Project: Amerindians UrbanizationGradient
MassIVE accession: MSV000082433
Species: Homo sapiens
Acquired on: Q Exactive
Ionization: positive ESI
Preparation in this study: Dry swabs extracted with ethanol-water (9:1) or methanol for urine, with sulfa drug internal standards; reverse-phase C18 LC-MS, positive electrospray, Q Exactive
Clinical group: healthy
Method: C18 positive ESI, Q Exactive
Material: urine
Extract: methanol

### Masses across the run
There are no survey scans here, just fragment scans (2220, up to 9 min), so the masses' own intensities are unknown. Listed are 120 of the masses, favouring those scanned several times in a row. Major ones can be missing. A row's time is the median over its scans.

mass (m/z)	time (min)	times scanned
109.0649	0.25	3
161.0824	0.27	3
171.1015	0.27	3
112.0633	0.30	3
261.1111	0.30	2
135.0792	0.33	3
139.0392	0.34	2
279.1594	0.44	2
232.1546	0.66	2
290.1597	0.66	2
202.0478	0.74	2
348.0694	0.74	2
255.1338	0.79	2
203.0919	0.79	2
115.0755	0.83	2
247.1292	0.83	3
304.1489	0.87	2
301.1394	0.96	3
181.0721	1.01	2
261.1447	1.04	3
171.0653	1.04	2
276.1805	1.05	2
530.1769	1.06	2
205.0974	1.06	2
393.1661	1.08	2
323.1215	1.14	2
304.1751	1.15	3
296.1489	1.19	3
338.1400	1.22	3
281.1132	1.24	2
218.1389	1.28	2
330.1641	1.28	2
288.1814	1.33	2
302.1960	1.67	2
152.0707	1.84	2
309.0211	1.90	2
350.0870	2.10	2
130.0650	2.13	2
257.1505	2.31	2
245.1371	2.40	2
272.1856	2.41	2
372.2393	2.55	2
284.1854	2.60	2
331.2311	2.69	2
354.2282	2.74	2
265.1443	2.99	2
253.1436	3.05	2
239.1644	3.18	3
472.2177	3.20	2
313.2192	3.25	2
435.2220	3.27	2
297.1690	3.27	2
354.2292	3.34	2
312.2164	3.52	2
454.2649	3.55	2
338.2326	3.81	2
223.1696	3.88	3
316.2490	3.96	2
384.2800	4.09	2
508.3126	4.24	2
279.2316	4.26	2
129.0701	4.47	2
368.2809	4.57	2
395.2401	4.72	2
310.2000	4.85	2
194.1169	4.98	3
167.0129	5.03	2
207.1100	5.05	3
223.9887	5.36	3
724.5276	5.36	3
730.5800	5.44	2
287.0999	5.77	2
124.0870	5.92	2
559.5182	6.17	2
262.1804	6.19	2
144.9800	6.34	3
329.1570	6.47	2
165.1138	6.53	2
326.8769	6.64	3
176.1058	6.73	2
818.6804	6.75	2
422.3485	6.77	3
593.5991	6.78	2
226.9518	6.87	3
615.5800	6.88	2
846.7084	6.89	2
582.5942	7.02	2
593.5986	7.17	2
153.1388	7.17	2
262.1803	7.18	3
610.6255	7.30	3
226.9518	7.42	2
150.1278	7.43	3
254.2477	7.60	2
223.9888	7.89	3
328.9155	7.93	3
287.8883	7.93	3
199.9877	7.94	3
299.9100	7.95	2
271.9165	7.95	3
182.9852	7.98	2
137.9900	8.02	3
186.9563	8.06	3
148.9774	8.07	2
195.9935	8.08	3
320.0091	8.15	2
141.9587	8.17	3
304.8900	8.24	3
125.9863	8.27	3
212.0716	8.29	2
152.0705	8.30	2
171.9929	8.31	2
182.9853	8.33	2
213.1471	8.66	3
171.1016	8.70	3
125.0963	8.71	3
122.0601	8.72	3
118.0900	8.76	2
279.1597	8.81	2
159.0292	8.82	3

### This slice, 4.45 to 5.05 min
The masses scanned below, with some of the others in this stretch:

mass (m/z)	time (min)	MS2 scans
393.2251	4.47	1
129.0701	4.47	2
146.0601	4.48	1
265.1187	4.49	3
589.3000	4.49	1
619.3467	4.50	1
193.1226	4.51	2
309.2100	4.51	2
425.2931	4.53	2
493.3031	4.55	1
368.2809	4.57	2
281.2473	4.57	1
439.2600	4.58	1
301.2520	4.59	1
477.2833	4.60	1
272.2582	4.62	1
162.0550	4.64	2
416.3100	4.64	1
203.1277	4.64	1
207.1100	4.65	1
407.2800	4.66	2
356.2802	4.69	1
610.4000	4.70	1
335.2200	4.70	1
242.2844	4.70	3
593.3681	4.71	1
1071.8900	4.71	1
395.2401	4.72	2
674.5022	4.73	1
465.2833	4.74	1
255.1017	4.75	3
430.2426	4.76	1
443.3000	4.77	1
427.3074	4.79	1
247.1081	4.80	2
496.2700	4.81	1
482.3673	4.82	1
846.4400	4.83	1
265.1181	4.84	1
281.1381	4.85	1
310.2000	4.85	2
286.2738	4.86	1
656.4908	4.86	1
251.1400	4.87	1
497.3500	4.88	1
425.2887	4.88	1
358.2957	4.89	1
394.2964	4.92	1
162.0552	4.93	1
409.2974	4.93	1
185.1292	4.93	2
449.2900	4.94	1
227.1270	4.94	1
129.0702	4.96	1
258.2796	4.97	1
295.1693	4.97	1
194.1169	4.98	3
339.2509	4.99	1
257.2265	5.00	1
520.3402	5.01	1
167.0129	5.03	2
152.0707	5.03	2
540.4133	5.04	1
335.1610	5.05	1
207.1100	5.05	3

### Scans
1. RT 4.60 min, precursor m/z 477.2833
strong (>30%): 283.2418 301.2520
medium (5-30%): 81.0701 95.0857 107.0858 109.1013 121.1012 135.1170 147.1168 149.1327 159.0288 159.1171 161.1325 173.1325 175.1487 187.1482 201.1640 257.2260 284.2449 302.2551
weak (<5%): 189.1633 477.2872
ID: Best ion formula, uncertain: C27H41O7+. Likely class: Steroids and steroid derivatives.
Assigned peaks:
- 81.0701 = C6H9+
- 95.0857 = C7H11+
- 107.0858 = C8H11+
- 109.1013 = C8H13+
- 121.1012 = C9H13+
- 135.1170 = C10H15+
- 147.1168 = C11H15+
- 149.1327 = C11H17+
- 159.0288 = C6H7O5+
- 159.1171 = C12H15+
- 161.1325 = C12H17+
- 173.1325 = C13H17+
- 175.1487 = C13H19+
- 187.1482 = C14H19+
- 189.1633 = C14H21+
- 201.1640 = C15H21+
- 257.2260 = C19H29+
- 283.2418 = C21H31+
- 301.2520 = C21H33O+
- 477.2872 = C27H41O7+ (precursor)

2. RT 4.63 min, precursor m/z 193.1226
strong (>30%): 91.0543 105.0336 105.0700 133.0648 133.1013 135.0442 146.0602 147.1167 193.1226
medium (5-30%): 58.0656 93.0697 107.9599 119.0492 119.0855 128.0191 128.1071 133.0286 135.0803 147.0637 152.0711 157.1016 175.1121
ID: The ion is C12H17O2+.
Assigned peaks:
- 91.0543 = C7H7+
- 93.0697 = C7H9+
- 105.0336 = C7H5O+ (loss of C5H12O)
- 105.0700 = C8H9+ (loss of C4H8O2)
- 119.0492 = C8H7O+ (loss of C4H10O)
- 119.0855 = C9H11+ (loss of C3H6O2)
- 133.0648 = C9H9O+ (loss of C3H8O)
- 133.1013 = C10H13+ (loss of C2H4O2)
- 135.0442 = C8H7O2+ (loss of C4H10)
- 135.0803 = C9H11O+ (loss of C3H6O)
- 147.1167 = C11H15+ (loss of CH2O2)
- 157.1016 = C12H13+ (loss of 2 H2O)
- 175.1121 = C12H15O+ (loss of H2O)
- 193.1226 = C12H17O2+ (precursor)

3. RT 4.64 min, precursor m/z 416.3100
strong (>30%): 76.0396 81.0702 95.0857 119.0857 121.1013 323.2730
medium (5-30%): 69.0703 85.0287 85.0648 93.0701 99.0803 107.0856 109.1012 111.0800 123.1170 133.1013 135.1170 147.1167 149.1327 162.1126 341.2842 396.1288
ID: Small ions: 149.1327 C11H17+, 147.1167 C11H15+, 135.1170 C10H15+, 133.1013 C10H13+, 123.1170 C9H15+, 121.1013 C9H13+, 119.0857 C9H11+, 109.1012 C8H13+, 107.0856 C8H11+, 95.0857 C7H11+, 93.0701 C7H9+, 85.0287 C4H5O2+, 81.0702 C6H9+, 76.0396 C2H6NO2+, 69.0703 C5H9+.

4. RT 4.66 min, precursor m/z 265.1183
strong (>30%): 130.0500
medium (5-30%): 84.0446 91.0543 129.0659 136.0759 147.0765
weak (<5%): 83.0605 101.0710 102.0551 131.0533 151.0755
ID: Putatively Phenylacetylglutamine (C13H16N2O4, [M+H]+): c1ccc(CC(=O)NC(CCC(N)=O)C(=O)O)cc1.
Assigned peaks:
- 83.0605 = C4H7N2+
- 84.0446 = C4H6NO+
- 91.0543 = C7H7+ benzyl/tropylium
- 101.0710 = C4H9N2O+
- 102.0551 = C4H8NO2+
- 129.0659 = C5H9N2O2+
- 130.0500 = C5H8NO3+
- 136.0759 = C8H10NO+
- 147.0765 = C5H11N2O3+

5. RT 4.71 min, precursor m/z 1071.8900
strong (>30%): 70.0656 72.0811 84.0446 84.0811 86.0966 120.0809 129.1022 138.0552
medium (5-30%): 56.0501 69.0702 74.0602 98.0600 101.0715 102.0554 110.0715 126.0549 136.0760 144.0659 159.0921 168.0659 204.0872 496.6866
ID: Small ions: 168.0659 C8H10NO3+, 159.0921 C10H11N2+, 144.0659 C6H10NO3+, 138.0552 C7H8NO2+, 136.0760 C8H10NO+, 120.0809 C8H10N+, 102.0554 C4H8NO2+, 101.0715 C4H9N2O+, 86.0966 C5H12N+, 84.0811 C5H10N+, 84.0446 C4H6NO+, 74.0602 C3H8NO+, 72.0811 C4H10N+, 70.0656 C4H8N+, 69.0702 C5H9+, 56.0501 C3H6N+. Commonly read as 136.0760 (tyrosine immonium), 120.0809 (phenylalanine immonium), 86.0966 (leucine or isoleucine immonium), though other structures fit.

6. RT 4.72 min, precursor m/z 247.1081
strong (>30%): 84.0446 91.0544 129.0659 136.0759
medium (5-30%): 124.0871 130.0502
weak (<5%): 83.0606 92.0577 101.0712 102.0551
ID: Antineoplaston A10, C13H14N2O3, [M+H]+, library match (level 2). SMILES O=C1CCC(NC(=O)Cc2ccccc2)C(=O)N1.
Assigned peaks:
- 83.0606 = C4H7N2+
- 84.0446 = C4H6NO+
- 91.0544 = C7H7+ benzyl/tropylium
- 101.0712 = C4H9N2O+
- 129.0659 = C5H9N2O2+
- 136.0759 = C8H10NO+

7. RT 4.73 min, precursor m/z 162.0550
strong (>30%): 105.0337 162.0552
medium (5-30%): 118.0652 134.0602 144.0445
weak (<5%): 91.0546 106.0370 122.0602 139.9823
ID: The ion is C9H8NO2+.
Assigned peaks:
- 105.0337 = C7H5O+ (loss of C2H3NO)
- 118.0652 = C8H8N+ (loss of CO2)
- 134.0602 = C8H8NO+ (loss of CO)
- 144.0445 = C9H6NO+ (loss of H2O)
- 162.0552 = C9H8NO2+ (precursor)

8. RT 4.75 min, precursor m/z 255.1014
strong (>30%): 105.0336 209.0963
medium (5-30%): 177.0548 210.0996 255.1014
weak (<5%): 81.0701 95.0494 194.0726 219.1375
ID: Ketoprofen, C16H14O3, [M+H]+, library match (level 2). SMILES CC(C(=O)O)c1cccc(C(=O)c2ccccc2)c1. Belongs to Benzenoids / Benzene and substituted derivatives.
Assigned peaks:
- 105.0336 = C7H5O+ benzoyl
- 177.0548 = C10H9O3+ (loss of C6H6)
- 209.0963 = C15H13O+ (loss of CH2O2)
- 255.1014 = C16H15O3+ (precursor)

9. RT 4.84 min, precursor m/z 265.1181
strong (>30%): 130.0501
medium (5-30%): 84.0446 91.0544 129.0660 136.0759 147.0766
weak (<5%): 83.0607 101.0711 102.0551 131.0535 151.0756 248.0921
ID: Neutral formula C13H16N2O4 ([M+H]+); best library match Phenylacetylglutamine, SMILES NC(=O)CCC(NC(=O)Cc1ccccc1)C(=O)O. Belongs to Organic acids and derivatives > Carboxylic acids and derivatives.
Assigned peaks:
- 83.0607 = C4H7N2+
- 84.0446 = C4H6NO+
- 91.0544 = C7H7+ benzyl/tropylium
- 101.0711 = C4H9N2O+
- 102.0551 = C4H8NO2+
- 129.0660 = C5H9N2O2+
- 130.0501 = C5H8NO3+
- 136.0759 = C8H10NO+
- 147.0766 = C5H11N2O3+
- 248.0921 = C13H14NO4+ (loss of NH3)

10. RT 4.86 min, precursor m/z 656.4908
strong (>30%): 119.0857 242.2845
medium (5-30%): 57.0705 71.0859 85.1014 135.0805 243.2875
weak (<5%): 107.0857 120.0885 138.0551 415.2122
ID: Tentative formulas, best first: C40H66NO6+ 0.24. Small ions: 119.0857 C9H11+, 85.1014 C6H13+, 71.0859 C5H11+, 57.0705 C4H9+.

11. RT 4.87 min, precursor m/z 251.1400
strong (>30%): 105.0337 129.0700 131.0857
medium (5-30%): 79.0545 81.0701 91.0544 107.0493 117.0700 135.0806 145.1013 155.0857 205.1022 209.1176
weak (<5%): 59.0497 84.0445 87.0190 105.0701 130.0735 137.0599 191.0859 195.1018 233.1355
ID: Tentative formulas, best first: C13H19N2O3+ 0.11; C11H24O4P+ 0.09. Small ions: 155.0857 C12H11+, 145.1013 C11H13+, 135.0806 C9H11O+, 131.0857 C10H11+, 129.0700 C10H9+, 117.0700 C9H9+, 107.0493 C7H7O+, 91.0544 C7H7+, 81.0701 C6H9+, 79.0545 C6H7+. Commonly read as 91.0544 (benzyl or tropylium), though other structures fit.

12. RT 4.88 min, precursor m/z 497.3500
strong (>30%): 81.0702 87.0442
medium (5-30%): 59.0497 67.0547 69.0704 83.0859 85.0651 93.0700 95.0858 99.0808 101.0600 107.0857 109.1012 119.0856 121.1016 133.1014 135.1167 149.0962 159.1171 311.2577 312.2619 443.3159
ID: Best ion formula, uncertain: C28H49O7+. This ion alone may not settle the call.
Assigned peaks:
- 59.0497 = C3H7O+
- 67.0547 = C5H7+
- 69.0704 = C5H9+
- 81.0702 = C6H9+
- 83.0859 = C6H11+
- 85.0651 = C5H9O+
- 87.0442 = C4H7O2+
- 93.0700 = C7H9+
- 95.0858 = C7H11+
- 99.0808 = C6H11O+
- 101.0600 = C5H9O2+
- 107.0857 = C8H11+
- 109.1012 = C8H13+
- 119.0856 = C9H11+
- 121.1016 = C9H13+
- 133.1014 = C10H13+
- 135.1167 = C10H15+
- 149.0962 = C10H13O+
- 159.1171 = C12H15+
- 311.2577 = C19H35O3+
- 443.3159 = C28H43O4+ (loss of 3 H2O)

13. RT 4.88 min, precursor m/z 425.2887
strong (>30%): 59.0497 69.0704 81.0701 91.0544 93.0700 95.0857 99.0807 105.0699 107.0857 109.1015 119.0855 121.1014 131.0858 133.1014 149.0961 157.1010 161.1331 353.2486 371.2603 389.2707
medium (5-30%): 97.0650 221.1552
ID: Best ion formula, uncertain: C24H41O6+.
Possible structures for C24H40O6 [M+H]+ (probability):
- CC(CCC(=O)O)C1CCC2C3C(O)C(O)C4CC(O)CCC4(C)C3CC(O)C12C (10%)
- 2b-Hydroxycholate, CC(CCC(=O)O)C1CCC2C3C(O)CC4CC(O)C(O)CC4(C)C3CC(O)C12C (3%)
- 1beta-Hydroxycholic acid, CC(CCC(=O)O)C1CCC2C3C(O)CC4CC(O)CC(O)C4(C)C3CC(O)C12C (3%)
- none of these (84%)
Assigned peaks:
- 59.0497 = C3H7O+
- 69.0704 = C5H9+
- 81.0701 = C6H9+
- 91.0544 = C7H7+
- 93.0700 = C7H9+
- 95.0857 = C7H11+
- 97.0650 = C6H9O+
- 99.0807 = C6H11O+
- 105.0699 = C8H9+
- 107.0857 = C8H11+
- 109.1015 = C8H13+
- 119.0855 = C9H11+
- 121.1014 = C9H13+
- 131.0858 = C10H11+
- 133.1014 = C10H13+
- 149.0961 = C10H13O+
- 157.1010 = C12H13+
- 161.1331 = C12H17+
- 353.2486 = C24H33O2+
- 371.2603 = C24H35O3+ (loss of 3 H2O)
- 389.2707 = C24H37O4+ (loss of 2 H2O)

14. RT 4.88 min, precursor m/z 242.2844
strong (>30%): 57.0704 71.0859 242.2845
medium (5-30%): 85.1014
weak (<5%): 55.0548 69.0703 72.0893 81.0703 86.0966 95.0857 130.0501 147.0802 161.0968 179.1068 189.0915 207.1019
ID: The ion is C16H36N+. Likely class: Organonitrogen compounds.
Assigned peaks:
- 57.0704 = C4H9+
- 69.0703 = C5H9+
- 71.0859 = C5H11+
- 85.1014 = C6H13+
- 242.2845 = C16H36N+ (precursor)

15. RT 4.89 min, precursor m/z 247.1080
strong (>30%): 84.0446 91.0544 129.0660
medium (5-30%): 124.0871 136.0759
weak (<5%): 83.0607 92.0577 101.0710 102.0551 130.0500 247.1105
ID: Level 2: Antineoplaston A10 | C13H14N2O3 | [M+H]+ | c1ccccc1CC(=O)NC1CCC(=O)NC1=O. Compound class: Organic acids and derivatives / Carboxylic acids and derivatives.
Assigned peaks:
- 83.0607 = C4H7N2+
- 84.0446 = C4H6NO+
- 91.0544 = C7H7+ benzyl/tropylium
- 101.0710 = C4H9N2O+
- 129.0660 = C5H9N2O2+
- 136.0759 = C8H10NO+
- 247.1105 = C13H15N2O3+ (precursor)

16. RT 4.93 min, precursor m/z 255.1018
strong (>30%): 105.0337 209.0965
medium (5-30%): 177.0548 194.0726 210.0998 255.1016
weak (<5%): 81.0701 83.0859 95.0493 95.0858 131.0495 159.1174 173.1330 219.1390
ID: C16H14O3, seen as [M+H]+. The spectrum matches Ketoprofen, c1ccccc1C(=O)c1cccc(C(C)C(=O)O)c1 (MSI level 2).
Assigned peaks:
- 105.0337 = C7H5O+ benzoyl
- 131.0495 = C9H7O+
- 177.0548 = C10H9O3+ (loss of C6H6)
- 209.0965 = C15H13O+ (loss of CH2O2)
- 255.1016 = C16H15O3+ (precursor)

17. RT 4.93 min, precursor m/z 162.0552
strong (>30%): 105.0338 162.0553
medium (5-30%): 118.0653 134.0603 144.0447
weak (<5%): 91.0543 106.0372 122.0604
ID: The ion is C9H8NO2+.
Assigned peaks:
- 105.0338 = C7H5O+ (loss of C2H3NO)
- 118.0653 = C8H8N+ (loss of CO2)
- 134.0603 = C8H8NO+ (loss of CO)
- 144.0447 = C9H6NO+ (loss of H2O)
- 162.0553 = C9H8NO2+ (precursor)

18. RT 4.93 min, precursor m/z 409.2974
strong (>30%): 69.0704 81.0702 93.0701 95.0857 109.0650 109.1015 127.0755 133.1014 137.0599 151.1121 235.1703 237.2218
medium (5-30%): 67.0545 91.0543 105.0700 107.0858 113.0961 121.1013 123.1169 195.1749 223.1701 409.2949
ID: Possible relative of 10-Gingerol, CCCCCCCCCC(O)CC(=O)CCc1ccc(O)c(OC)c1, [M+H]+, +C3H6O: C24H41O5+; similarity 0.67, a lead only. Tentative formulas, best first: C23H42N2O2P+ 0.24. Small ions: 151.1121 C10H15O+, 133.1014 C10H13+, 127.0755 C7H11O2+, 123.1169 C9H15+, 121.1013 C9H13+, 109.1015 C8H13+, 109.0650 C7H9O+, 107.0858 C8H11+, 105.0700 C8H9+, 95.0857 C7H11+, 93.0701 C7H9+, 91.0543 C7H7+, 81.0702 C6H9+, 69.0704 C5H9+, 67.0545 C5H7+. Commonly read as 91.0543 (benzyl or tropylium), though other structures fit.

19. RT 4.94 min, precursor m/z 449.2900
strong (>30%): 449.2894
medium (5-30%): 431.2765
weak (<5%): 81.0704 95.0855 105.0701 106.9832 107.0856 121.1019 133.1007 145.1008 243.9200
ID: Best ion formula, uncertain: C26H41O6+.
Possible structures for C26H40O6 [M+H]+ (probability):
- CC(CCC(=O)O)C1CCC2C3C(O)CC4CC5(CCC4(C)C3CC(=O)C12C)OCCO5 (17%)
- Lowdenic acid, CCCCCCCCCCC(C)CCCC1(C)C=CC(=C2C(=O)OC(CC(=O)O)C2=O)O1 (6%)
- none of these (77%)
Assigned peaks:
- 81.0704 = C6H9+
- 95.0855 = C7H11+
- 105.0701 = C8H9+
- 107.0856 = C8H11+
- 121.1019 = C9H13+
- 133.1007 = C10H13+
- 145.1008 = C11H13+
- 449.2894 = C26H41O6+ (precursor)

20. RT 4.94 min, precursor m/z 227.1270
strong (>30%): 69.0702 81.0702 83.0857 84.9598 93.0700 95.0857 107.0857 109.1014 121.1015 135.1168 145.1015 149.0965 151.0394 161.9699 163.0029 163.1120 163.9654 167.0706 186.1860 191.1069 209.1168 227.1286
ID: C12H19O4+; most likely C12H18O4 as [M+H]+. No structure assigned.
Assigned peaks:
- 69.0702 = C5H9+
- 81.0702 = C6H9+
- 83.0857 = C6H11+
- 93.0700 = C7H9+
- 95.0857 = C7H11+
- 107.0857 = C8H11+
- 109.1014 = C8H13+
- 121.1015 = C9H13+
- 135.1168 = C10H15+ (loss of C2H4O4)
- 145.1015 = C11H13+
- 149.0965 = C10H13O+ (loss of C2H6O3)
- 163.1120 = C11H15O+ (loss of CH2O2 + H2O)
- 167.0706 = C9H11O3+ (loss of C3H8O)
- 191.1069 = C12H15O2+ (loss of 2 H2O)
- 209.1168 = C12H17O3+ (loss of H2O)
- 227.1286 = C12H19O4+ (precursor)

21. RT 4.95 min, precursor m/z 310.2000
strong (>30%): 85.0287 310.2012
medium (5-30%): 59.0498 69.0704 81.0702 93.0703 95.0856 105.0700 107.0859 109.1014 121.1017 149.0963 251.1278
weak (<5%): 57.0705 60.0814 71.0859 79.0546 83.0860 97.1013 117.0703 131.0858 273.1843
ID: Fragments are those of a acylcarnitine. Mass fits CAR 10:3, C17H27NO4, as [M+H]+.
Assigned peaks:
- 59.0498 = C3H7O+
- 69.0704 = C5H9+
- 81.0702 = C6H9+
- 83.0860 = C6H11+
- 85.0287 = C4H5O2+
- 93.0703 = C7H9+
- 95.0856 = C7H11+
- 97.1013 = C7H13+
- 105.0700 = C8H9+
- 107.0859 = C8H11+
- 109.1014 = C8H13+
- 121.1017 = C9H13+
- 149.0963 = C10H13O+
- 251.1278 = C14H19O4+ (loss of C3H9N)
- 310.2012 = C17H28NO4+ (precursor)

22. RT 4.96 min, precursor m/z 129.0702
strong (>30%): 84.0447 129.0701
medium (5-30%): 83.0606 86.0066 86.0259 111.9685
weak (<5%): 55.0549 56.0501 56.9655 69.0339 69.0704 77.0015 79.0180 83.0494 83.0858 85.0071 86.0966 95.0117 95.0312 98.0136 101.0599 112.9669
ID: Best ion formula, uncertain: C10H9+.

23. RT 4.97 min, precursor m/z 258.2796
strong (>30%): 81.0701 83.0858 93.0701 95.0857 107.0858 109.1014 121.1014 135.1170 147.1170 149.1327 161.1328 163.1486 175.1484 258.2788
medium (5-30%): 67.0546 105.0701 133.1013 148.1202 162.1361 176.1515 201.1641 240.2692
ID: The ion is C16H36NO+. A better scan would help confirm this.

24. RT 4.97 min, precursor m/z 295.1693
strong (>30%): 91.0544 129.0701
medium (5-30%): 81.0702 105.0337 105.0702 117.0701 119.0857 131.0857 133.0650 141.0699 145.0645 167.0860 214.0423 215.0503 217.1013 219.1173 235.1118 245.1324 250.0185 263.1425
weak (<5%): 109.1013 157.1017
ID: Best ion formula, uncertain: C20H23O2+.
Assigned peaks:
- 81.0702 = C6H9+
- 91.0544 = C7H7+
- 105.0337 = C7H5O+
- 105.0702 = C8H9+
- 109.1013 = C8H13+
- 117.0701 = C9H9+
- 119.0857 = C9H11+
- 129.0701 = C10H9+
- 131.0857 = C10H11+
- 133.0650 = C9H9O+
- 141.0699 = C11H9+
- 145.0645 = C10H9O+
- 157.1017 = C12H13+
- 167.0860 = C13H11+
- 217.1013 = C17H13+
- 219.1173 = C17H15+ (loss of C3H8O2)
- 235.1118 = C17H15O+ (loss of C3H8O)
- 245.1324 = C19H17+
- 263.1425 = C19H19O+ (loss of CH4O)

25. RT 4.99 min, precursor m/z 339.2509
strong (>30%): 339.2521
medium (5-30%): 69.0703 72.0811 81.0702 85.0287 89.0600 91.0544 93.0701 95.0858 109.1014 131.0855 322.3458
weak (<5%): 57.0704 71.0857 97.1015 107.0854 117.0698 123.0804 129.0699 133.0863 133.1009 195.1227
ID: Best ion formula, uncertain: C20H35O4+.
Assigned peaks:
- 57.0704 = C4H9+
- 69.0703 = C5H9+
- 71.0857 = C5H11+
- 81.0702 = C6H9+
- 85.0287 = C4H5O2+
- 91.0544 = C7H7+
- 93.0701 = C7H9+
- 95.0858 = C7H11+
- 97.1015 = C7H13+
- 107.0854 = C8H11+
- 109.1014 = C8H13+
- 117.0698 = C9H9+
- 123.0804 = C8H11O+
- 129.0699 = C10H9+
- 131.0855 = C10H11+
- 133.1009 = C10H13+
- 339.2521 = C20H35O4+ (precursor)

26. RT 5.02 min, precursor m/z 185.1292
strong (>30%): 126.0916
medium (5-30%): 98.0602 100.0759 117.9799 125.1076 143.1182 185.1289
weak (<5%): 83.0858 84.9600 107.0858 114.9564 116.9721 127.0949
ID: C9H17N2O2+; most likely C9H16N2O2 as [M+H]+. No structure assigned.
Possible structures for C9H16N2O2 [M+H]+ (probability):
- N-[3-(2-oxopyrrolidin-1-yl)propyl]acetamide, CC(=O)NCCCN1CCCC1=O (43%)
- none of these (57%)
Assigned peaks:
- 98.0602 = C5H8NO+ (loss of C4H9NO)
- 100.0759 = C5H10NO+ (loss of C4H7NO)
- 125.1076 = C7H13N2+ (loss of C2H4O2)
- 126.0916 = C7H12NO+ (loss of C2H5NO)
- 143.1182 = C7H15N2O+ (loss of C2H2O)
- 185.1289 = C9H17N2O2+ (precursor)

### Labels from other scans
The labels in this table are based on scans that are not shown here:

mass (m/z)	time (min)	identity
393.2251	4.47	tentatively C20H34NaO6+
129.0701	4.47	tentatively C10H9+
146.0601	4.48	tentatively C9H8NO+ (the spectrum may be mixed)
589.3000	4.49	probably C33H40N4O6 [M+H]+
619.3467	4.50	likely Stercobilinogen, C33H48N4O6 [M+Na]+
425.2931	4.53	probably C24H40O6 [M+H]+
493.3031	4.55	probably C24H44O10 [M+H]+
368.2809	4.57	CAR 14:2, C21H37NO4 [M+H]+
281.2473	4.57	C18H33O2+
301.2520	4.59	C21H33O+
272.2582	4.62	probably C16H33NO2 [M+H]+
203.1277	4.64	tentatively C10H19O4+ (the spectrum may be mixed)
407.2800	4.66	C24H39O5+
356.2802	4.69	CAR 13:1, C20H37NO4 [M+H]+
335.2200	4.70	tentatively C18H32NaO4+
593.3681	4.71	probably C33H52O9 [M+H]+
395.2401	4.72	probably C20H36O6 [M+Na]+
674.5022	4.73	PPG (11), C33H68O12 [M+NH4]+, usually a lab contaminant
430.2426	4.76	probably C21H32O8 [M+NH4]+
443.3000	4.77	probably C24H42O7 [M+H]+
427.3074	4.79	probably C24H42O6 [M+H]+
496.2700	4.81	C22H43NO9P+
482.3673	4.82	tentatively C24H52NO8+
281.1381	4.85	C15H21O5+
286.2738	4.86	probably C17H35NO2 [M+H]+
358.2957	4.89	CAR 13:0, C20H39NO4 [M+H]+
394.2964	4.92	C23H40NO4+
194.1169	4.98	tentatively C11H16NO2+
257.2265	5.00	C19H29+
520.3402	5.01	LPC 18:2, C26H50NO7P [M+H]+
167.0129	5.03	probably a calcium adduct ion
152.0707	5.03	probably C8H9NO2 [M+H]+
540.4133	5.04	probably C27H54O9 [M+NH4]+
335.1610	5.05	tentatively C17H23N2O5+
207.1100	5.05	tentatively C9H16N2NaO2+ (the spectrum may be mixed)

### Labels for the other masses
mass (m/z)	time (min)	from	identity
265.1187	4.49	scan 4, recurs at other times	putatively Phenylacetylglutamine, C13H16N2O4 [M+H]+ (perhaps background, or a peak's tail)
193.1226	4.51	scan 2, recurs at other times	C12H17O2+ (perhaps background, or a peak's tail)
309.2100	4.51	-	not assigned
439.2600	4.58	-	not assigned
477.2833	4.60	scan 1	tentatively C27H41O7+
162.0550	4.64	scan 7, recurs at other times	C9H8NO2+ (perhaps background, or a peak's tail)
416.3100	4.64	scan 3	not assigned
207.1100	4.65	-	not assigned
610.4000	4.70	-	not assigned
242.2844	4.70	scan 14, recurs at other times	C16H36N+ (perhaps background, or a peak's tail)
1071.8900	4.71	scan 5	not assigned
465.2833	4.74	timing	probably [M+Na]+ of the molecule that gives 443.3000 (C24H42O7)
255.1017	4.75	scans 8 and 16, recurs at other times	putatively Ketoprofen, C16H14O3 [M+H]+ (perhaps background, or a peak's tail)
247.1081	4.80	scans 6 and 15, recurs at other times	putatively Antineoplaston A10, C13H14N2O3 [M+H]+ (perhaps background, or a peak's tail)
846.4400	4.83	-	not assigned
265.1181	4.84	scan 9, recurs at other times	putatively Phenylacetylglutamine, C13H16N2O4 [M+H]+ (perhaps background, or a peak's tail)
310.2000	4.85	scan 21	CAR 10:3, C17H27NO4 [M+H]+
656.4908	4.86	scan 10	not assigned
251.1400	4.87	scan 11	not assigned
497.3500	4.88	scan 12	tentatively C28H49O7+
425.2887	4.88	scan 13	tentatively C24H41O6+
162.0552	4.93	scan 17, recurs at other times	C9H8NO2+ (perhaps background, or a peak's tail)
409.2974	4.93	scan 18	not assigned
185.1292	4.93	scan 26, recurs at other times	probably C9H16N2O2 [M+H]+ (perhaps background, or a peak's tail)
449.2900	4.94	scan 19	tentatively C26H41O6+
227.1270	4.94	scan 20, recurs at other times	probably C12H18O4 [M+H]+ (perhaps background, or a peak's tail)
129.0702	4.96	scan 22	tentatively C10H9+
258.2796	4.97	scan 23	probably C16H36NO+
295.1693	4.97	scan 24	tentatively C20H23O2+
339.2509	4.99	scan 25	tentatively C20H35O4+

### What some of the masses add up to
- At 4.77 min, 2 masses probably come from one molecule, C24H42O7: 443.3000 [M+H]+ and 465.2833 [M+Na]+.